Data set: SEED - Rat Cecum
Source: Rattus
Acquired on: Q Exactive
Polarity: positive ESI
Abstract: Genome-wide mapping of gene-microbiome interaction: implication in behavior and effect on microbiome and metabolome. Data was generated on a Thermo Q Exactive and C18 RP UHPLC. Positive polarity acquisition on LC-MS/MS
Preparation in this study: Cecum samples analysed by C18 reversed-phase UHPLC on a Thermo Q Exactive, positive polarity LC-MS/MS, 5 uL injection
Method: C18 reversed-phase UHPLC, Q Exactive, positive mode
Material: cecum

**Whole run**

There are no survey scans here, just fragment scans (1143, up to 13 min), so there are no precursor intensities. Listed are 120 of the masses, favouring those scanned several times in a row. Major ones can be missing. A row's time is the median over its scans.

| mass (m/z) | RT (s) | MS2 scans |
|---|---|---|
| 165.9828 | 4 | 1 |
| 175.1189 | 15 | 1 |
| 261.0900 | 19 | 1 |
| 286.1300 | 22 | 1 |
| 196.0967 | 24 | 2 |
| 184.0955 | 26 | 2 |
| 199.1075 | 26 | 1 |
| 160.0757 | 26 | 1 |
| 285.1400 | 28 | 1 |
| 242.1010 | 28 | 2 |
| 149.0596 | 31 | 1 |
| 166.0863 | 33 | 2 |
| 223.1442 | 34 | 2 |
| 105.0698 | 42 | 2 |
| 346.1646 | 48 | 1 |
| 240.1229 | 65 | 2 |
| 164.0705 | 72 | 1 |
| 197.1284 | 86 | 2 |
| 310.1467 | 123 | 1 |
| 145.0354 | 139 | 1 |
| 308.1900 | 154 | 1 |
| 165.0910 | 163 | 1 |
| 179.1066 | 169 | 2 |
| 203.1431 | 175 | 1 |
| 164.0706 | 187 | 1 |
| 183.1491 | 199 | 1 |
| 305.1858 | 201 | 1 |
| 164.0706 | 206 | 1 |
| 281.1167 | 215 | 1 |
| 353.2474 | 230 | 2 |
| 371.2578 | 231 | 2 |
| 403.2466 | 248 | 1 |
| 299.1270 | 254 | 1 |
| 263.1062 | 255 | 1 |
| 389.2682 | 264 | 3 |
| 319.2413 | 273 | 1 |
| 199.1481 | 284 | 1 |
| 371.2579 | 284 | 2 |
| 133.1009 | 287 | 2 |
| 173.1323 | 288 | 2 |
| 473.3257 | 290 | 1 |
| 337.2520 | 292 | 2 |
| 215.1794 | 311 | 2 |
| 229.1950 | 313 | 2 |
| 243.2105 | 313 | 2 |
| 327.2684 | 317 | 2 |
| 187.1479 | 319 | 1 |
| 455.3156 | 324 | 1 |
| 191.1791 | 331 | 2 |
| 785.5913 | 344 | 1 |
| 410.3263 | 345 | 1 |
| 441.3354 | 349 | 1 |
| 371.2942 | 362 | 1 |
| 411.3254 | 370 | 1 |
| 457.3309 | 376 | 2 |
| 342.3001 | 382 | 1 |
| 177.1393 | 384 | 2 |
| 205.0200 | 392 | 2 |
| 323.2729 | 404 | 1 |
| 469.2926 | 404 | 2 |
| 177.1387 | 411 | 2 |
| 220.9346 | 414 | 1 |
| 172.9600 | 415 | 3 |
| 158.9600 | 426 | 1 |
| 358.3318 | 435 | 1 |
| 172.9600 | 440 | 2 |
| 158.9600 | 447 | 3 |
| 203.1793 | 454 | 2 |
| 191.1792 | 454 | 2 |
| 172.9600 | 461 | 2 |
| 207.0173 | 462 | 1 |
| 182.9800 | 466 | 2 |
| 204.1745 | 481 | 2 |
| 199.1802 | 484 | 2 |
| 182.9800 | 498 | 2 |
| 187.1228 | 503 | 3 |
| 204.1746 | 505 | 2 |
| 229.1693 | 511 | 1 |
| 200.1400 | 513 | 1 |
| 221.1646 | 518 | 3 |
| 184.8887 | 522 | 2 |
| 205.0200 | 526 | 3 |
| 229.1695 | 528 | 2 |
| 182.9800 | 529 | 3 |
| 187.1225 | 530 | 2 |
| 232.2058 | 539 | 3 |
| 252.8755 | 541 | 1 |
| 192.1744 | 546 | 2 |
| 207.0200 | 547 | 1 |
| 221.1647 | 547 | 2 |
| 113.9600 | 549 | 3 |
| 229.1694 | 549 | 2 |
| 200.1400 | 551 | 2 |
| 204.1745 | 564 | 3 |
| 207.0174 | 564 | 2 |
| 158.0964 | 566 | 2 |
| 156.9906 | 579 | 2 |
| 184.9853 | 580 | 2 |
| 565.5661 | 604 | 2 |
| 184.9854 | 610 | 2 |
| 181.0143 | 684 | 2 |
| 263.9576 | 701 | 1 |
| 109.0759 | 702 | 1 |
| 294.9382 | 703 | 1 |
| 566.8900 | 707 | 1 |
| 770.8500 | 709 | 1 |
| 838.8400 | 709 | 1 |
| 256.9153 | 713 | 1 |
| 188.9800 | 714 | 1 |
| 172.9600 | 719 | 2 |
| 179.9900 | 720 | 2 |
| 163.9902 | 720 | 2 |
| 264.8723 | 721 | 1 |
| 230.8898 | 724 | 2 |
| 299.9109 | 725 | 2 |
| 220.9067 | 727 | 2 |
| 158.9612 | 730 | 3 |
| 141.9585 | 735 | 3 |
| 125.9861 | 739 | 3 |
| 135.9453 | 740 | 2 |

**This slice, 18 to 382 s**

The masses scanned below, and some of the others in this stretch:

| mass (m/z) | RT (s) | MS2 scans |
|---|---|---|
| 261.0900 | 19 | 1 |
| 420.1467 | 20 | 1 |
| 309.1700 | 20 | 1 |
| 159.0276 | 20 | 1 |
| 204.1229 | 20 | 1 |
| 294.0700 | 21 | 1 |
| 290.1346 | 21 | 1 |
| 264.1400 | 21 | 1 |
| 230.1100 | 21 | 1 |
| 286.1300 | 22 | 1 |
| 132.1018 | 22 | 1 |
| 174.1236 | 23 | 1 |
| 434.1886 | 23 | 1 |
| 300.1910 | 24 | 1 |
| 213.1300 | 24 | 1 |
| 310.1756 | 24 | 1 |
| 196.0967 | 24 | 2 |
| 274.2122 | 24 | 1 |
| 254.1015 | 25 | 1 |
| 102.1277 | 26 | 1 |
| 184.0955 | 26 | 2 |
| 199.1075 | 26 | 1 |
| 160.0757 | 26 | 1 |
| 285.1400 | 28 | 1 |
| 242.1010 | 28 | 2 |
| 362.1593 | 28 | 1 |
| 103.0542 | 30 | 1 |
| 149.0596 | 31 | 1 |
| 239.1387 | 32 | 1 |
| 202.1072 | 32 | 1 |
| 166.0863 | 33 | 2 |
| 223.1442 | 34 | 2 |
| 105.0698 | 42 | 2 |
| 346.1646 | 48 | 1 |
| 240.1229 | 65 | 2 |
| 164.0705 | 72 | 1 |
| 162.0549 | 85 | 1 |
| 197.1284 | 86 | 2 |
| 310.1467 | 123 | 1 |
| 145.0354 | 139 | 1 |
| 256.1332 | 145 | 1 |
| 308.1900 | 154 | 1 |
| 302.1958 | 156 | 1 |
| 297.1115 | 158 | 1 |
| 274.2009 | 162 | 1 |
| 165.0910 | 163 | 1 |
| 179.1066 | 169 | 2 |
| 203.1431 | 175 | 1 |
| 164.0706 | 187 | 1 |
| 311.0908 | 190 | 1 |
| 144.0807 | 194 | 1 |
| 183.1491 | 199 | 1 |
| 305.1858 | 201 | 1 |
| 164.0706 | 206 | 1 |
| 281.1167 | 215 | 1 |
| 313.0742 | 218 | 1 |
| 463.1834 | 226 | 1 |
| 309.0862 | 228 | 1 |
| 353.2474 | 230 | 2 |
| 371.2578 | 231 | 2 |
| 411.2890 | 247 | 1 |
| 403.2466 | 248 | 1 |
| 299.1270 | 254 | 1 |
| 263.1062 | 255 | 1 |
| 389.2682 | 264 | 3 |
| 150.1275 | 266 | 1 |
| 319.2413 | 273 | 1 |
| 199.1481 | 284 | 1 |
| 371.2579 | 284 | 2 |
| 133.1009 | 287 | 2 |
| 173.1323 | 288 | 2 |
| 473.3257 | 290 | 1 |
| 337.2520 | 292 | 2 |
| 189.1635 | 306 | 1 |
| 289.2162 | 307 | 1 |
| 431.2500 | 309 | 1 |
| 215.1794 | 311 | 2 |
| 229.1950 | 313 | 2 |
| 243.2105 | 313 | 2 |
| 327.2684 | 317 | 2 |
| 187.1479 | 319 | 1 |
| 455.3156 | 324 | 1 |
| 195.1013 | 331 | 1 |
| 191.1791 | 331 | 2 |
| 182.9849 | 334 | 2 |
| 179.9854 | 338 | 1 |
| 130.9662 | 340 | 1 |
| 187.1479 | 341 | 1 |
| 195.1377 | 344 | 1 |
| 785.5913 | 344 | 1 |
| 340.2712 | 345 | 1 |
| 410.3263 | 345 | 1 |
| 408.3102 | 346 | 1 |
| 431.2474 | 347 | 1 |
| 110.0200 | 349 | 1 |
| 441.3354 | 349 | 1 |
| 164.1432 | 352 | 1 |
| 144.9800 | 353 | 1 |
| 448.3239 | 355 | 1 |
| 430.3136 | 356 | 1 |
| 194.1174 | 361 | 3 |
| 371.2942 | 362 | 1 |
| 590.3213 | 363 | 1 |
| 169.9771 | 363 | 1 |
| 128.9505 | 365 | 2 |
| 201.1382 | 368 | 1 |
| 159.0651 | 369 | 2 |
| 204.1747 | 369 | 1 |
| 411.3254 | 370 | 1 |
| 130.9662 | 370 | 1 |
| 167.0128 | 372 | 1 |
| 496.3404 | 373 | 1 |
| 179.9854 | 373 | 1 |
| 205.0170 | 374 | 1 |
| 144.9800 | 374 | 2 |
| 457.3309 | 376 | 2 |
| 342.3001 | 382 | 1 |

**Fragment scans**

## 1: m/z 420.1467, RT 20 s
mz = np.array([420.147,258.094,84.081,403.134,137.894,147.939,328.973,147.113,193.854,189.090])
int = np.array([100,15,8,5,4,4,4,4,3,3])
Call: Best ion formula, uncertain: C15H27NNaO11+. This scan alone may not settle the call.
Possible structures for C15H27NO11 [M+Na]+ (probability): COC1OC(CO)C(O)C(OC2OC(CO)C(O)C(O)C2O)C1NC(C)=O (12%); beta-Galp-(1->4)-GlcpNAc-OMe, COC1OC(CO)C(OC2OC(CO)C(O)C(O)C2O)C(O)C1NC(C)=O (8%); COCC1OC(O)C(NC(C)=O)C(OC2OC(CO)C(O)C(O)C2O)C1O (5%); C=C(N)COCC1OC(OC2(CO)OC(CO)C(O)C2O)C(O)C(O)C1O (4%); other (71%)
Fragment ions: 84.081 C5H10N+; 189.090 C12H13O2+; 258.094 C9H17NNaO6+; 420.147 C15H27NNaO11+ precursor

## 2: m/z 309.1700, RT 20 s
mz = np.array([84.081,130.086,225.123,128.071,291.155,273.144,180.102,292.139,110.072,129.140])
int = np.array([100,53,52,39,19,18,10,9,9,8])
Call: Low-mass fragments fit 130.086 C6H12NO2+, 128.071 C6H10NO2+, 84.081 C5H10N+. No confident formula. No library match.

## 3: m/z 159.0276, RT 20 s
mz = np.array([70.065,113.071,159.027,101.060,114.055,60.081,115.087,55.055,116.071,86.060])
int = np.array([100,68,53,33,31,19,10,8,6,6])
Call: Best ion formula, uncertain: C5H4N4NaO+. Possibly formed in the source. Much of the strong signal is not assigned to this ion.

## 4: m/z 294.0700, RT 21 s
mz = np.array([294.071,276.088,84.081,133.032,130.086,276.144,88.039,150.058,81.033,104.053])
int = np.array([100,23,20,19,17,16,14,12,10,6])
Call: Low-mass fragments fit 130.086 C6H12NO2+, 88.039 C3H6NO2+, 84.081 C5H10N+, 81.033 C5H5O+. No confident formula. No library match.

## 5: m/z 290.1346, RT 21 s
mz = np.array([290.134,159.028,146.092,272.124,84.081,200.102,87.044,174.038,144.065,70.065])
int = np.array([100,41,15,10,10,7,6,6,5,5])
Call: Best ion formula, uncertain: C11H20N3O6+. This scan alone may not settle the call.
Fragment ions: 70.065 C4H8N+; 84.081 C5H10N+; 87.044 C4H7O2+; 144.065 C6H10NO3+; 146.092 C5H12N3O2+; 159.028 C4H5N3O4+•; 200.102 C8H14N3O3+; 272.124 C11H18N3O5+; 290.134 C11H20N3O6+ precursor

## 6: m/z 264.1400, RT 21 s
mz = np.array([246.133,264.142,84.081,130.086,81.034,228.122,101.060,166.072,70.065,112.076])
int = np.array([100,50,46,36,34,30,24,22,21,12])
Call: Low-mass fragments fit 112.076 C6H10NO+, 84.081 C5H10N+, 81.034 C5H5O+, 70.065 C4H8N+. No confident formula. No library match.

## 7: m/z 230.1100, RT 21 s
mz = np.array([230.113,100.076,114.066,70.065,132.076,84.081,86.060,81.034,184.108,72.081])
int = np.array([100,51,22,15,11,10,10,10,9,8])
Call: Low-mass fragments fit 100.076 C5H10NO+, 86.060 C4H8NO+, 72.081 C4H10N+, 70.065 C4H8N+. No confident formula. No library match.

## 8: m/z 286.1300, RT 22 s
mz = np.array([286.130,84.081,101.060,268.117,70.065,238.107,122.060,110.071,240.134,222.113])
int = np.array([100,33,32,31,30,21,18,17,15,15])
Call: Low-mass fragments fit 122.060 C7H8NO+, 110.071 C5H8N3+, 101.060 C5H9O2+, 84.081 C5H10N+, 70.065 C4H8N+. No confident formula. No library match.

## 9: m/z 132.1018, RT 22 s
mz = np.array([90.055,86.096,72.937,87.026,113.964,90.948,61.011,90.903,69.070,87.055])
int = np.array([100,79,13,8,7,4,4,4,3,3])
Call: Likely formula C6H13NO2 ([M+H]+, ion C6H14NO2+). Likely class: Carboxylic acids and derivatives. This scan alone may not settle the call.
Possible structures for C6H13NO2 [M+H]+ (probability): 2-(propan-2-ylamino)propanoic acid, CC(C)NC(C)C(=O)O (23%); Leucine, CC(C)CC(N)C(=O)O (7%); other (70%)
Fragment ions: 86.096 C5H12N+; 90.055 C3H8NO2+

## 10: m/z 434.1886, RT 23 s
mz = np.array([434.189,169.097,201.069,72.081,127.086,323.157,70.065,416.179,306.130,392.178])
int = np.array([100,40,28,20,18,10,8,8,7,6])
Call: Likely formula C17H31N5O4S2 ([M+H]+, ion C17H32N5O4S2+).
Fragment ions: 70.065 C4H8N+; 72.081 C4H10N+; 127.086 C6H11N2O+; 169.097 C8H13N2O2+; 306.130 C12H24N3O2S2+; 323.157 C12H27N4O2S2+; 392.178 C15H30N5O3S2+; 416.179 C17H30N5O3S2+; 434.189 C17H32N5O4S2+ precursor

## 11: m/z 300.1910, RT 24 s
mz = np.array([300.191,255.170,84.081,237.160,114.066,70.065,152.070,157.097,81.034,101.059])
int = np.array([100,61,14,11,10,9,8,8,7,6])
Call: Losses from the precursor: CH3NO to 255.170. Low-mass fragments fit 157.097 C7H13N2O2+, 152.070 C8H10NO2+, 114.066 C4H8N3O+, 101.059 C5H9O2+, 84.081 C5H10N+, 81.034 C5H5O+, 70.065 C4H8N+. Ranked ion formulas (unconfirmed): C14H26N3O4+, score 0.32. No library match.

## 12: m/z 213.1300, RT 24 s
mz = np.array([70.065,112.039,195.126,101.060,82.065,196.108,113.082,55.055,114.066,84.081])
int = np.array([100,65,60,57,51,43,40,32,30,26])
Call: Low-mass fragments fit 55.055 C4H7+. No confident formula. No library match.

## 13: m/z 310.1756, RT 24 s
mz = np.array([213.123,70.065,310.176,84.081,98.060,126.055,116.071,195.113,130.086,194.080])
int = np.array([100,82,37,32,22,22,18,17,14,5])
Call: [M+H]+ of C15H23N3O4; probably Pro-Pro-Pro, O=C(O)C1CCCN1C(=O)C1CCCN1C(=O)C1CCCN1 or a near isomer. Likely class: Polypeptides.
Fragment ions: 70.065 C4H8N+; 84.081 C5H10N+; 98.060 C5H8NO+; 116.071 C5H10NO2+; 126.055 C6H8NO2+; 130.086 C6H12NO2+; 194.080 C10H12NO3+; 195.113 C10H15N2O2+; 213.123 C10H17N2O3+; 310.176 C15H24N3O4+ precursor

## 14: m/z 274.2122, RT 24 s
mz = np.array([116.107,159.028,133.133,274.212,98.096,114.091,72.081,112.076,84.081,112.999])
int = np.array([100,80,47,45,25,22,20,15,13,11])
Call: Best ion formula, uncertain: C13H28N3O3+.
Fragment ions: 72.081 C4H10N+; 84.081 C5H10N+; 98.096 C6H12N+; 112.076 C6H10NO+; 114.091 C6H12NO+; 116.107 C6H14NO+; 133.133 C6H17N2O+; 274.212 C13H28N3O3+ precursor

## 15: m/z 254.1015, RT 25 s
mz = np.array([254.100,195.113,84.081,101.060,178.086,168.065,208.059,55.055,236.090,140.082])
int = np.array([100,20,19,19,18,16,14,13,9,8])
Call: Losses from the precursor: C2H6O to 208.059. Low-mass fragments fit 168.065 C8H10NO3+, 101.060 C5H9O2+, 84.081 C5H10N+, 55.055 C4H7+. No confident formula. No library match.

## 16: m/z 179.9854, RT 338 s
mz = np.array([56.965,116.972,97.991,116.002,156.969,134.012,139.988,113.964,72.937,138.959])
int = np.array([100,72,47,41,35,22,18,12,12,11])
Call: Likely inorganic or metal-containing ion.

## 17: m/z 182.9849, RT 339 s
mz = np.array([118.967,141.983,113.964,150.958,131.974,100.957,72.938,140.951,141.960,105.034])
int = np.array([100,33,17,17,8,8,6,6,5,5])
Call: Likely inorganic or metal-containing ion.

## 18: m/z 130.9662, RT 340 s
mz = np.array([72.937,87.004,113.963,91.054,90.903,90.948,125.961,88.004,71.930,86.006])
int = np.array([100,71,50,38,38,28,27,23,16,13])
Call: Likely inorganic or metal-containing ion.

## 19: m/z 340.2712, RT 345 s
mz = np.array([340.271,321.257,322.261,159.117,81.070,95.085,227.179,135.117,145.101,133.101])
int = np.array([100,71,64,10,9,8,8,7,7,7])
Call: Best ion formula, uncertain: C24H35O+. What was isolated is the M+1 isotope of that ion.

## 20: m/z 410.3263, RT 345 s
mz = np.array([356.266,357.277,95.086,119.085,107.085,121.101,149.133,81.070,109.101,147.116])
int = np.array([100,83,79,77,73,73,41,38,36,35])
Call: Low-mass fragments fit 149.133 C11H17+, 147.116 C11H15+, 121.101 C9H13+, 119.085 C9H11+, 109.101 C8H13+, 107.085 C8H11+, 95.086 C7H11+, 81.070 C6H9+. No confident formula. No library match.

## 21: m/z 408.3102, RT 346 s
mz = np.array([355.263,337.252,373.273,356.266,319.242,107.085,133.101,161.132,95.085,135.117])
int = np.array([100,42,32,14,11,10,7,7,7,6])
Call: [M+NH4]+ of C24H38O4; a weak lead is 7alpha-hydroxy-3-oxo-5beta-cholan-24-oate, CC(CCC(=O)O)C1CCC2C3C(O)CC4CC(=O)CCC4(C)C3CCC12C or something close to it.
Fragment ions: 95.085 C7H11+; 107.085 C8H11+; 133.101 C10H13+; 135.117 C10H15+; 161.132 C12H17+; 319.242 C24H31+; 337.252 C24H33O+; 355.263 C24H35O2+; 373.273 C24H37O3+

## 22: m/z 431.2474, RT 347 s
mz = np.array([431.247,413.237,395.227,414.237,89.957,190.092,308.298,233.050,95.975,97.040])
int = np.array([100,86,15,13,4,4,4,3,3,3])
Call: Losses from the precursor: H2O to 413.237, 2 H2O to 395.227. Ranked ion formulas (unconfirmed): C23H35N4O2S+, score 0.13. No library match.

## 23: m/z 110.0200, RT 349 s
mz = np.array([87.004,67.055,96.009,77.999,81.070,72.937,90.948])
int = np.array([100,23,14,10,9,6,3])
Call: No confident formula. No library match.

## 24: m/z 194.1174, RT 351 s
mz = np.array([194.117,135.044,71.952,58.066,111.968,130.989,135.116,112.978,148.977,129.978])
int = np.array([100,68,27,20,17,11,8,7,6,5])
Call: Likely formula C11H16NO2 ([M]+, ion C11H16NO2+).
Possible structures for C11H16NO2 [M]+ (probability): (4-carboxyphenyl)methyl-trimethylazanium, C[N+](C)(C)Cc1ccc(C(=O)O)cc1 (48%); (3-carboxyphenyl)methyl-trimethylazanium, C[N+](C)(C)Cc1cccc(C(=O)O)c1 (3%); other (49%)
Fragment ions: 58.066 C3H8N+; 135.044 C8H7O2+; 135.116 C10H15+; 194.117 C11H16NO2+ precursor

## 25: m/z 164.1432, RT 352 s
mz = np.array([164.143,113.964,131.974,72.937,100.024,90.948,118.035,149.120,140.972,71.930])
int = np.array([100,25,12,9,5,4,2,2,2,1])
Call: Likely inorganic or metal-containing ion.

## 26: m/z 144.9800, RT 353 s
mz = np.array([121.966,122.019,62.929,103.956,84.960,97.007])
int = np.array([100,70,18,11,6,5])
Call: Likely inorganic or metal-containing ion.

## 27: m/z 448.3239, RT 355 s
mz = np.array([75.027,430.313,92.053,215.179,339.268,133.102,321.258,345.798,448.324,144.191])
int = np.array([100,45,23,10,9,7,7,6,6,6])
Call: Best ion formula, uncertain: C27H46NO2S+.
Possible structures for C27H47NO3S [M+H-H2O]+ (probability): CSCCNC(=O)CCC(C)C1CCC2C3C(O)CC4CC(O)CCC4(C)C3CCC12C (41%); CSCCNC(=O)CCC(C)C1CCC2C3CCC4CC(O)CCC4(C)C3CC(O)C12C (5%); other (54%)
Fragment ions: 75.027 C3H7S+; 92.053 C3H10NS+; 133.102 C10H13+; 215.179 C16H23+; 321.258 C24H33+; 339.268 C24H35O+; 430.313 C27H44NOS+; 448.324 C27H46NO2S+ precursor

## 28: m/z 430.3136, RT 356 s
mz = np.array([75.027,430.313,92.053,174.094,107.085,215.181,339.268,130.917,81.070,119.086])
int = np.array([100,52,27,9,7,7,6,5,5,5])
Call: Likely formula C27H47NO3S ([M+H-2H2O]+, ion C27H44NOS+). This scan alone may not settle the call.
Possible structures for C27H47NO3S [M+H-2H2O]+ (probability): CSCCNC(=O)CCC(C)C1CCC2C3C(O)CC4CC(O)CCC4(C)C3CCC12C (17%); CSCCNC(=O)CCC(C)C1CCC2C3CC(O)C4CC(O)CCC4(C)C3CCC12C (in silico) (8%); CSCCNC(=O)CCC(C)C1CCC2C3CCC4CC(O)CCC4(C)C3CC(O)C12C (3%); other (72%)
Fragment ions: 75.027 C3H7S+; 81.070 C6H9+; 92.053 C3H10NS+; 107.085 C8H11+; 119.086 C9H11+; 174.094 C8H16NOS+; 339.268 C24H35O+; 430.313 C27H44NOS+ precursor

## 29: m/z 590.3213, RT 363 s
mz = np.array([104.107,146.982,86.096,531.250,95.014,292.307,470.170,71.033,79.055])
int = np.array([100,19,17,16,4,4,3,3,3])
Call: Tentatively the lipid LPC 22:6 (C30H50NO7P, [M+Na]+).
Fragment ions: 86.096 C5H12N+; 104.107 C5H14NO+; 146.982 C2H5NaO4P+; 531.250 C27H41NaO7P+

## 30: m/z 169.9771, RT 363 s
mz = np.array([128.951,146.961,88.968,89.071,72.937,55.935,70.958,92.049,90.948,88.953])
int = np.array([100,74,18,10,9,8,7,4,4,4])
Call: Likely inorganic or metal-containing ion.

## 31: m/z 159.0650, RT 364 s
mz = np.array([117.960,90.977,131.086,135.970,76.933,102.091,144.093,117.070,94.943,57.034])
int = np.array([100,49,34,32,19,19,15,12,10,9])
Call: Likely inorganic or metal-containing ion.

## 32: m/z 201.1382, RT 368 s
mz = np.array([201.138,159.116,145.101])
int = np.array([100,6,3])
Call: Likely formula C13H16N2 ([M+H]+, ion C13H17N2+).
Fragment ions: 145.101 C11H13+; 159.116 C12H15+; 201.138 C13H17N2+ precursor

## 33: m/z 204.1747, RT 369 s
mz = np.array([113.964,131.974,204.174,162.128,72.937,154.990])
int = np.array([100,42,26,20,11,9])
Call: Composition C14H22N+; not identified further. This ion alone may not settle the call. Much of the strong signal is not assigned to this ion.

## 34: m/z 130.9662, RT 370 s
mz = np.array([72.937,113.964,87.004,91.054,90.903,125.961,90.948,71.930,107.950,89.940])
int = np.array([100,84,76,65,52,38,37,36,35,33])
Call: Likely inorganic or metal-containing ion.

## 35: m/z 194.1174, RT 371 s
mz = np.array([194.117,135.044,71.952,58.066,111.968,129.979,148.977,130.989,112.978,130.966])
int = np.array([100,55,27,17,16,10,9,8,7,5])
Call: Likely formula C11H16NO2 ([M]+, ion C11H16NO2+).

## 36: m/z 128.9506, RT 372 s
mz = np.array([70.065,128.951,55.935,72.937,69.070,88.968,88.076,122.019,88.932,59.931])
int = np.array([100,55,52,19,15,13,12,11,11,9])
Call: Probably not a sample metabolite as such: iron adduct ion, FeC2H3NO2+. This scan alone may not settle the call.

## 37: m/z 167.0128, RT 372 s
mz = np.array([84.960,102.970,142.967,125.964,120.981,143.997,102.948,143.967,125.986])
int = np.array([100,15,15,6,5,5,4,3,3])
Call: Likely inorganic or metal-containing ion.

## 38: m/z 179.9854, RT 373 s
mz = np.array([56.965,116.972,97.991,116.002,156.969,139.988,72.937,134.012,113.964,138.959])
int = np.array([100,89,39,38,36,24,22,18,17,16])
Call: Likely inorganic or metal-containing ion.

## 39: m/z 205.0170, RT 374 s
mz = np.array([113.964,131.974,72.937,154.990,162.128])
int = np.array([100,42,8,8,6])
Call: Likely inorganic or metal-containing ion.

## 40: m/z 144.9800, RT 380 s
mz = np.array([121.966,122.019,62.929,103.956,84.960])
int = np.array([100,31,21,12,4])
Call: Likely inorganic or metal-containing ion.

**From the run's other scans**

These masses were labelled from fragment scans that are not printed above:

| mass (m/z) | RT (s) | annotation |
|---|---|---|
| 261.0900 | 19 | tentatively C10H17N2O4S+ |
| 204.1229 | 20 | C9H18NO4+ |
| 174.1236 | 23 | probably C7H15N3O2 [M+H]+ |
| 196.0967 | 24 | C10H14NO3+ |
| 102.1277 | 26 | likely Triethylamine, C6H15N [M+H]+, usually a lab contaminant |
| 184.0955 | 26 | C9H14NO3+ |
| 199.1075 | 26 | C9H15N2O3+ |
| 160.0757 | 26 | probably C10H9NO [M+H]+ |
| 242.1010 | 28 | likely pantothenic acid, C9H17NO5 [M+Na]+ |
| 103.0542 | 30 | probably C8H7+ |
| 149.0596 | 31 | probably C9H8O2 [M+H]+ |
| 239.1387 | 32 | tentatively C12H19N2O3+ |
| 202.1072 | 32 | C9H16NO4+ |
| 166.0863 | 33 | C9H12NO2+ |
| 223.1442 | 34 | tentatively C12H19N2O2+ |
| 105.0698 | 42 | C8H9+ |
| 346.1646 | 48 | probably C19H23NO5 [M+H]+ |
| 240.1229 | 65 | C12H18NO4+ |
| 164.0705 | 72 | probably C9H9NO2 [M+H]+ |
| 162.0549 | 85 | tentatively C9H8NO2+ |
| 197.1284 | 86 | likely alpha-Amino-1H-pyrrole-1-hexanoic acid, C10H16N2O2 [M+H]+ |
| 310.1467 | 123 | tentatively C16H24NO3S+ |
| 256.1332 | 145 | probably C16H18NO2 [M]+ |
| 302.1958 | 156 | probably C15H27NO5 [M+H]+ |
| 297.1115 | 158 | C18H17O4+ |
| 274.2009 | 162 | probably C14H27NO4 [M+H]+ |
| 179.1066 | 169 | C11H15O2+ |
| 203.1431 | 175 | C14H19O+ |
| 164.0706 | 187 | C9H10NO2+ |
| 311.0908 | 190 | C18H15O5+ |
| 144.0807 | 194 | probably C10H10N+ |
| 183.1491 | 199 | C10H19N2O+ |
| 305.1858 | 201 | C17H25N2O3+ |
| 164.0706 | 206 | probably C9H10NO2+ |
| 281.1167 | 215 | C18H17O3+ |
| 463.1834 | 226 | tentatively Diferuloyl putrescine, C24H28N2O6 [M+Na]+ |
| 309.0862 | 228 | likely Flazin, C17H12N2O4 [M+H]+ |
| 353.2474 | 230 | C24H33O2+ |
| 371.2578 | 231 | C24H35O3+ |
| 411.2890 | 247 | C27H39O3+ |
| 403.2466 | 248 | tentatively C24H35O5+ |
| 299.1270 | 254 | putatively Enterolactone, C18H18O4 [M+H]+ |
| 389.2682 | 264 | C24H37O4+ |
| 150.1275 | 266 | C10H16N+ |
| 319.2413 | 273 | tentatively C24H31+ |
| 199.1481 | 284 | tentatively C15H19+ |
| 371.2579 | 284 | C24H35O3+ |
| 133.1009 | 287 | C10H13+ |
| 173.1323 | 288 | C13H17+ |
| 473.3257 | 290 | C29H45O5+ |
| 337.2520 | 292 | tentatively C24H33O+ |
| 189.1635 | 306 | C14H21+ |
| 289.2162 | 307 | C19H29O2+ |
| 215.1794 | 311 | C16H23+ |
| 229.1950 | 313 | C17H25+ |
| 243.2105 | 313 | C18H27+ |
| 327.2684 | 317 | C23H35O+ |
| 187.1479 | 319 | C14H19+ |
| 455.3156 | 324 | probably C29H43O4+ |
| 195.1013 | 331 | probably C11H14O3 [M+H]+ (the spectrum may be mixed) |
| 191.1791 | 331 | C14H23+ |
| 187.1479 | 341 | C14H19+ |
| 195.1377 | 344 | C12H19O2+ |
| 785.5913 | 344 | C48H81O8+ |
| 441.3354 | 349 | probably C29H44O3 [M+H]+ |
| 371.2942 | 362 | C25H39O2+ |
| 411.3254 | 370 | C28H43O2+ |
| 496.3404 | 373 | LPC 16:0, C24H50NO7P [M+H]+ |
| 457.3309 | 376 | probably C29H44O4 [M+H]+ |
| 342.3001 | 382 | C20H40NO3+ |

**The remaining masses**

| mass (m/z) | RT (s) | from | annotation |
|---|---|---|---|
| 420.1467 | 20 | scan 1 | tentatively C15H27NNaO11+ |
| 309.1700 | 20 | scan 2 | unlabelled |
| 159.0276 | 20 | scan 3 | tentatively C5H4N4NaO+ (the spectrum may be mixed) |
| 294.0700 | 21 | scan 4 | unlabelled |
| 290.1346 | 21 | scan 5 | tentatively C11H20N3O6+ |
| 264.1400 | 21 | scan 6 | unlabelled |
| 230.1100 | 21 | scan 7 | unlabelled |
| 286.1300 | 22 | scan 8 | unlabelled |
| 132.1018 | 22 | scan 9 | probably C6H13NO2 [M+H]+ |
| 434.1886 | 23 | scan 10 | probably C17H31N5O4S2 [M+H]+ |
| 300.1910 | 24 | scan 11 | unlabelled |
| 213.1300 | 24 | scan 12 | unlabelled |
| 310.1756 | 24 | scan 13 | likely Pro-Pro-Pro or an isomer, C15H23N3O4 [M+H]+ |
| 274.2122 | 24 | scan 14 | tentatively C13H28N3O3+ |
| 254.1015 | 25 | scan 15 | unlabelled |
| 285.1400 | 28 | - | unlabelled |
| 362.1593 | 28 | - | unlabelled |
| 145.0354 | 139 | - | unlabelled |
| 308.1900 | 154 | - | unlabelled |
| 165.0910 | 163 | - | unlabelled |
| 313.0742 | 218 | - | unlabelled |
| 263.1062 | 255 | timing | probably [M+H-2H2O]+ of the molecule that gives 299.1270 (putatively Enterolactone) |
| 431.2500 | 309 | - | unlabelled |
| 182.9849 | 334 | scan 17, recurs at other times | probably an inorganic or metal-containing ion (perhaps background, or a peak's tail) |
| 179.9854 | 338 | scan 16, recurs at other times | probably an inorganic or metal-containing ion (perhaps background, or a peak's tail) |
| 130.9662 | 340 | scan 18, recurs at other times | probably an inorganic or metal-containing ion (perhaps background, or a peak's tail) |
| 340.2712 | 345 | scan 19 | perhaps an isotope peak of C24H35O+ |
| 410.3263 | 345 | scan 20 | unlabelled |
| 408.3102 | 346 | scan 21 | tentatively 7alpha-hydroxy-3-oxo-5beta-cholan-24-oate or an isomer, C24H38O4 [M+NH4]+ |
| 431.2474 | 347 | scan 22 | unlabelled |
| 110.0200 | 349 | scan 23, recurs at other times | unlabelled (perhaps background, or a peak's tail) |
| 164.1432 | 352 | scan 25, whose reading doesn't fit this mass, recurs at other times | unlabelled (perhaps background, or a peak's tail) |
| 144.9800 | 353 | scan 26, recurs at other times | probably an inorganic or metal-containing ion (perhaps background, or a peak's tail) |
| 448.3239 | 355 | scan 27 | tentatively C27H46NO2S+ |
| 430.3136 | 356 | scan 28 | probably C27H47NO3S [M+H-2H2O]+ |
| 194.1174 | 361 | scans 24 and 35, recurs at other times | probably C11H16NO2 [M]+ (perhaps background, or a peak's tail) |
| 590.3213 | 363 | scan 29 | tentatively LPC 22:6, C30H50NO7P [M+Na]+ |
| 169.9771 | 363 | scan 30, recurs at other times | probably an inorganic or metal-containing ion (perhaps background, or a peak's tail) |
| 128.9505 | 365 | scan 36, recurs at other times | probably an iron adduct ion (perhaps background, or a peak's tail) |
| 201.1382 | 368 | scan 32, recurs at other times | probably C13H16N2 [M+H]+ (perhaps background, or a peak's tail) |
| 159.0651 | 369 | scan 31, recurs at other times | probably an inorganic or metal-containing ion (perhaps background, or a peak's tail) |
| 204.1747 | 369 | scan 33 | probably C14H22N+ (the spectrum may be mixed) |
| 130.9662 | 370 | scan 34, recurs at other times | probably an inorganic or metal-containing ion (perhaps background, or a peak's tail) |
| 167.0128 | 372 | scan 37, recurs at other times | probably an inorganic or metal-containing ion (perhaps background, or a peak's tail) |
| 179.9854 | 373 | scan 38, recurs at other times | probably an inorganic or metal-containing ion (perhaps background, or a peak's tail) |
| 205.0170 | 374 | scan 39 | probably an inorganic or metal-containing ion |
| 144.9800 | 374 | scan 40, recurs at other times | probably an inorganic or metal-containing ion (perhaps background, or a peak's tail) |

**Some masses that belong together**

- At 254 s, 2 masses probably come from one molecule, putatively Enterolactone (C18H18O4): 299.1270 [M+H]+ and 263.1062 [M+H-2H2O]+.